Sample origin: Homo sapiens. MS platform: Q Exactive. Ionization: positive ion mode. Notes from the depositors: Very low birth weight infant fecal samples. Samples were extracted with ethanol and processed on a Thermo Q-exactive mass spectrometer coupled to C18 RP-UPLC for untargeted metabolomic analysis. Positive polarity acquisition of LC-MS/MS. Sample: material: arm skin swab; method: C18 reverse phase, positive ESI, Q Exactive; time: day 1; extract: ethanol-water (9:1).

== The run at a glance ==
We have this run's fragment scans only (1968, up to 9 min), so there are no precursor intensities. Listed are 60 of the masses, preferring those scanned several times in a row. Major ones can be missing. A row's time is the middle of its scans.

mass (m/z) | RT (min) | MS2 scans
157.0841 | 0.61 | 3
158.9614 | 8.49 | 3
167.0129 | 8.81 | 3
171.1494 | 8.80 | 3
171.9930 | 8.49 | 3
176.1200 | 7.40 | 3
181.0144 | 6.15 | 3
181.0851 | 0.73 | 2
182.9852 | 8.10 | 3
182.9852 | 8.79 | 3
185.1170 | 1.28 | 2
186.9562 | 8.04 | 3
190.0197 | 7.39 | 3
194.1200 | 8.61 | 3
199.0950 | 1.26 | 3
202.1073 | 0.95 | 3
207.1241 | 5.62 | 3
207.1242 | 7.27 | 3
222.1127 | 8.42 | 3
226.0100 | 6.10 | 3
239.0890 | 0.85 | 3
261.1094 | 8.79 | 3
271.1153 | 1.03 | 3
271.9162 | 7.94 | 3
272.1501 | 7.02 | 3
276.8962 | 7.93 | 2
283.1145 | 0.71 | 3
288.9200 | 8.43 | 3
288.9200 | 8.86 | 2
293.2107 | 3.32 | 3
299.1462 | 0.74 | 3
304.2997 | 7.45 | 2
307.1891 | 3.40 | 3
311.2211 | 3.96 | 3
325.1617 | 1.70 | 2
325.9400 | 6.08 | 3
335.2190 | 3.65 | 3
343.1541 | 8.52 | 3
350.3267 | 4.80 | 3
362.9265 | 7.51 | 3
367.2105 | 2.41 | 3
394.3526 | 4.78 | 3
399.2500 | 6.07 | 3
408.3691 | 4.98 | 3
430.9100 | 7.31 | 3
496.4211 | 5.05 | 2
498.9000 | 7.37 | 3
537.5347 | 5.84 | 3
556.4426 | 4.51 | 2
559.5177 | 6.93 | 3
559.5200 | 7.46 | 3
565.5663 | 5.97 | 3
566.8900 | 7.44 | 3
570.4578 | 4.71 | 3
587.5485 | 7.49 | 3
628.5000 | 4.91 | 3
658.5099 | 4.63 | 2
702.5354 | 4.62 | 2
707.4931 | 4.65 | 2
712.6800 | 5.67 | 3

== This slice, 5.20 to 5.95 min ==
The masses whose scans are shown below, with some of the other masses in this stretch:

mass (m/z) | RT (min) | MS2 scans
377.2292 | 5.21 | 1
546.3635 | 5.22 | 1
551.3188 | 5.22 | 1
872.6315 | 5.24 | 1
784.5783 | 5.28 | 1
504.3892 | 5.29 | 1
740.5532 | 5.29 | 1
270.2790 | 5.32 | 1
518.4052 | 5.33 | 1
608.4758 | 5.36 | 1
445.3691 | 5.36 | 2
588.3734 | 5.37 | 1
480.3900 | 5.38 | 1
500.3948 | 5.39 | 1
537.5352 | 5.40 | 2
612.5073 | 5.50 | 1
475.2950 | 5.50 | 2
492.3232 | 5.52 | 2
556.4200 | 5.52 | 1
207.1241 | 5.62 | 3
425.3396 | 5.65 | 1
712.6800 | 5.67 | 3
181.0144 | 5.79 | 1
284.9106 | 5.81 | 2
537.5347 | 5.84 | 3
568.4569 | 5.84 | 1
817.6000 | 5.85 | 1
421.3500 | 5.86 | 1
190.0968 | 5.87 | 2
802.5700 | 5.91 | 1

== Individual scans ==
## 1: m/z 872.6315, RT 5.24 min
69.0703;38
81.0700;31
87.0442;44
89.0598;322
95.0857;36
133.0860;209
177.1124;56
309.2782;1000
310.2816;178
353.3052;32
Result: Fragments: 309.2782 C20H37O2+, 177.1124 C8H17O4+, 133.0860 C6H13O3+, 89.0598 C4H9O2+, 87.0442 C4H7O2+. Ion C44H90NO15+, likely [M+NH4]+ of C44H86O15; structure open. Confidence 0.92.
Structure candidates for C44H86O15 [M+NH4]+, most likely first:
  CCCCCCCCC=CCCCCCCCC(=O)OCCOCCOCCOCCOCCOCCOCCOCCOCCOCCOCCOCCOCCO (in silico) 20%
  other 80%

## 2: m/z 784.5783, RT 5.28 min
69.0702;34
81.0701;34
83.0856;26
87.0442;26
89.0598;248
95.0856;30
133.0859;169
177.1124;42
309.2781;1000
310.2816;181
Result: Fragment formulas: 309.2781 C20H37O2+, 133.0859 C6H13O3+, 89.0598 C4H9O2+. Ion C40H82NO13+, likely [M+NH4]+ of C40H78O13; structure open. Confidence 0.98.
Structure candidates for C40H78O13 [M+NH4]+, most likely first:
  CCCCCCCCC=CCCCCCCCC(=O)OCCOCCOCCOCCOCCOCCOCCOCCOCCOCCOCCO (in silico) 20%
  other 80%

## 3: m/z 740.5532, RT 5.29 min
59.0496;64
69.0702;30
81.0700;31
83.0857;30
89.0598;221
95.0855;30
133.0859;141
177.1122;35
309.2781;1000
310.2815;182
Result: Fragment formulas: 309.2781 C20H37O2+, 133.0859 C6H13O3+, 89.0598 C4H9O2+, 59.0496 C3H7O+. Ion C38H78NO12+, likely [M+NH4]+ of C38H74O12; structure open. Confidence 1.00. Class: Fatty Acyls.
Structure candidates for C38H74O12 [M+NH4]+, most likely first:
  CCCCCCCCC=CCCCCCCCC(=O)OCCOCCOCCOCCOCCOCCOCCOCCOCCOCCO (in silico) 22%
  other 78%

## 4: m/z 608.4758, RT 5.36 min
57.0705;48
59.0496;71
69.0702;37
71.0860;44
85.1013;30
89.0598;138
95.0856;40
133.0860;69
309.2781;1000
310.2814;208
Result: Peaks explained: 309.2781 C20H37O2+, 59.0496 C3H7O+, 57.0705 C4H9+. Ion C32H66NO9+, likely [M+NH4]+ of C32H62O9; structure open. Confidence 0.98. Class: Fatty Acyls.
Structure candidates for C32H62O9 [M+NH4]+, most likely first:
  CCCCCCCCC=CCCCCCCCC(=O)OCCOCCOCCOCCOCCOCCOCCO (in silico) 17%
  other 83%

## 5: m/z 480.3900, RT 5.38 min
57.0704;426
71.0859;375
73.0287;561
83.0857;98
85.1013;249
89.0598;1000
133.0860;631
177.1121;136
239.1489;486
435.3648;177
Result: Fragment formulas: 239.1489 C10H23O6+, 73.0287 C3H5O2+, 71.0859 C5H11+, 57.0704 C4H9+. Ion C25H54NO7+, likely [M+NH4]+ of C25H50O7; structure open. Confidence 0.91.
Structure candidates for C25H50O7 [M+NH4]+, most likely first:
  CCCCCCCCCCCCCCOCCOCCOCCOCCOCCOC=O (in silico) 11%
  CCCCCCCCCCCCCOCCOCCOCCOCCOCCOC(C)=O 5%
  other 84%

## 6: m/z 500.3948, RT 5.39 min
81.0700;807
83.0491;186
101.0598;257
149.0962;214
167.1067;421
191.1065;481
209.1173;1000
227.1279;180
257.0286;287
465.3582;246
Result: Fragments: 465.3582 C28H49O5+, 209.1173 C12H17O3+, 191.1065 C12H15O2+, 167.1067 C10H15O2+, 101.0598 C5H9O2+, 81.0700 C6H9+. Ion C28H54NO6+, likely [M+NH4]+ of C28H50O6; structure open. Confidence 0.95.

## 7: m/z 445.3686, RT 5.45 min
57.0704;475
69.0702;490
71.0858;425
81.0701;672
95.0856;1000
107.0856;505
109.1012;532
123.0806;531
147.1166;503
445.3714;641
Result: Assigned product ions: 95.0856 C7H11+, 81.0701 C6H9+. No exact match. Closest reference: Cholestan-3-One, CC(C)CCCC(C)C1CCC2C3CCC4CC(=O)CCC4(C)C3CCC12C ([M+H]+ 387.3621), shifted by +58.0055 (+C2H2O2). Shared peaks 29, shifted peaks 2. That gives C29H48O3 ([M+H]+). The link is tentative.

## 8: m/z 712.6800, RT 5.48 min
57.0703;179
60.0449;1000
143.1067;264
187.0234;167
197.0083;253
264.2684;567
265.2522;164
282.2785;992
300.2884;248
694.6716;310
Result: Assigned ions: 694.6716 C44H88NO4+, 300.2884 C18H38NO2+, 282.2785 C18H36NO+, 264.2684 C18H34N+, 143.1067 C8H15O2+, 60.0449 C2H6NO+. Composition C44H90NO5+; not identified further. Confidence 0.93. Class: Sphingolipids.

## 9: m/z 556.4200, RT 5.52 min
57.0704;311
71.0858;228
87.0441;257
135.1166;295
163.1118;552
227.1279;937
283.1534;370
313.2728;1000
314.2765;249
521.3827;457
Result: Fragments: 521.3827 C31H53O6+, 313.2728 C19H37O3+, 283.1534 C15H23O5+, 227.1279 C12H19O4+, 163.1118 C11H15O+, 57.0704 C4H9+. Ion C31H58NO7+, likely [M+NH4]+ of C31H54O7; structure open. Confidence 0.98. Class: Glycerolipids.

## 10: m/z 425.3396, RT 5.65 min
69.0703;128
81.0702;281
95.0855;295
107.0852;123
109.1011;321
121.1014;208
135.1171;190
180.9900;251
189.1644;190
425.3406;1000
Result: Assigned ions: 109.1011 C8H13+, 95.0855 C7H11+. Composition C29H45O2+; not identified further. Confidence 1.00.

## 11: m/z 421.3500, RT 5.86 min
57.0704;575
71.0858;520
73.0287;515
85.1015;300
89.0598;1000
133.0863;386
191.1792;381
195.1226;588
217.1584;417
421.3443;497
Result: Tentative composition C23H49O6+. This ion alone may not settle the call. Confidence 0.57.

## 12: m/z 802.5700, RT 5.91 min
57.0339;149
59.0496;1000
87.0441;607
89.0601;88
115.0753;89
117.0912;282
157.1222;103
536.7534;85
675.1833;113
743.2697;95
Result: Fragments with one fitting formula: 117.0912 C6H13O2+, 89.0601 C4H9O2+, 87.0441 C4H7O2+, 59.0496 C3H7O+, 57.0339 C3H5O+.

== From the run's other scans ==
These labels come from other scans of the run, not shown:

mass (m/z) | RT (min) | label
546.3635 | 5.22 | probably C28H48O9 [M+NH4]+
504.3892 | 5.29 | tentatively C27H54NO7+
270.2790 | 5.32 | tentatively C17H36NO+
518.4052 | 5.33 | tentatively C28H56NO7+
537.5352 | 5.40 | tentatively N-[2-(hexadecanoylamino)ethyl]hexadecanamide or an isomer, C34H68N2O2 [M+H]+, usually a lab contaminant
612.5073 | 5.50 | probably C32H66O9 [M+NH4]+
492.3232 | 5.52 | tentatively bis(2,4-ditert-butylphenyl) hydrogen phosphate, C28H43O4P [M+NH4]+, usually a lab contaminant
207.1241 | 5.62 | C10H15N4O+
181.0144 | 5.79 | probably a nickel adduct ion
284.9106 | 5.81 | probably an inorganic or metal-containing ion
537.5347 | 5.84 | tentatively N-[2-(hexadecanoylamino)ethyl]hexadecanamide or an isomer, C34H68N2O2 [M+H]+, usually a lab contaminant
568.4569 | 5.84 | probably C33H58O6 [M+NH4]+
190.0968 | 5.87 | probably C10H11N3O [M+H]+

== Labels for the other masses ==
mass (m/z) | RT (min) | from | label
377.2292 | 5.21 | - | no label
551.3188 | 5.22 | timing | probably [M+Na]+ of the molecule that gives 546.3635 (C28H48O9)
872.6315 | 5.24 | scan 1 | probably C44H86O15 [M+NH4]+, in a PEG-type series, so probably a contaminant
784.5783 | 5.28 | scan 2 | probably C40H78O13 [M+NH4]+, in a PEG-type series, so probably a contaminant
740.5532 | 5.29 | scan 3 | probably C38H74O12 [M+NH4]+, in a PEG-type series, so probably a contaminant
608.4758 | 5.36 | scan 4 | probably C32H62O9 [M+NH4]+, in a PEG-type series, so probably a contaminant
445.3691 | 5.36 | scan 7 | probably C29H48O3 [M+H]+
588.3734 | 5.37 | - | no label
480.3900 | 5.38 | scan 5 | probably C25H50O7 [M+NH4]+
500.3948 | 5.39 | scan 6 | probably C28H50O6 [M+NH4]+
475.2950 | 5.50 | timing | probably [M+H]+ of the molecule that gives 492.3232 (C28H43O4P), usually a lab contaminant
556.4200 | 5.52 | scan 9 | probably C31H54O7 [M+NH4]+
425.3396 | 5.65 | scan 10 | C29H45O2+
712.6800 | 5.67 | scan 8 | C44H90NO5+
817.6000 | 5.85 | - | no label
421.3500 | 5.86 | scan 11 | tentatively C23H49O6+
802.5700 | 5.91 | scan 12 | no label

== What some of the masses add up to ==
- At 5.22 min, 2 masses probably come from one molecule, C28H48O9: 546.3635 [M+NH4]+ and 551.3188 [M+Na]+.
- At 5.52 min, 2 masses probably come from one molecule, tentatively bis(2,4-ditert-butylphenyl) hydrogen phosphate (C28H43O4P), usually a lab contaminant: 492.3232 [M+NH4]+ and 475.2950 [M+H]+.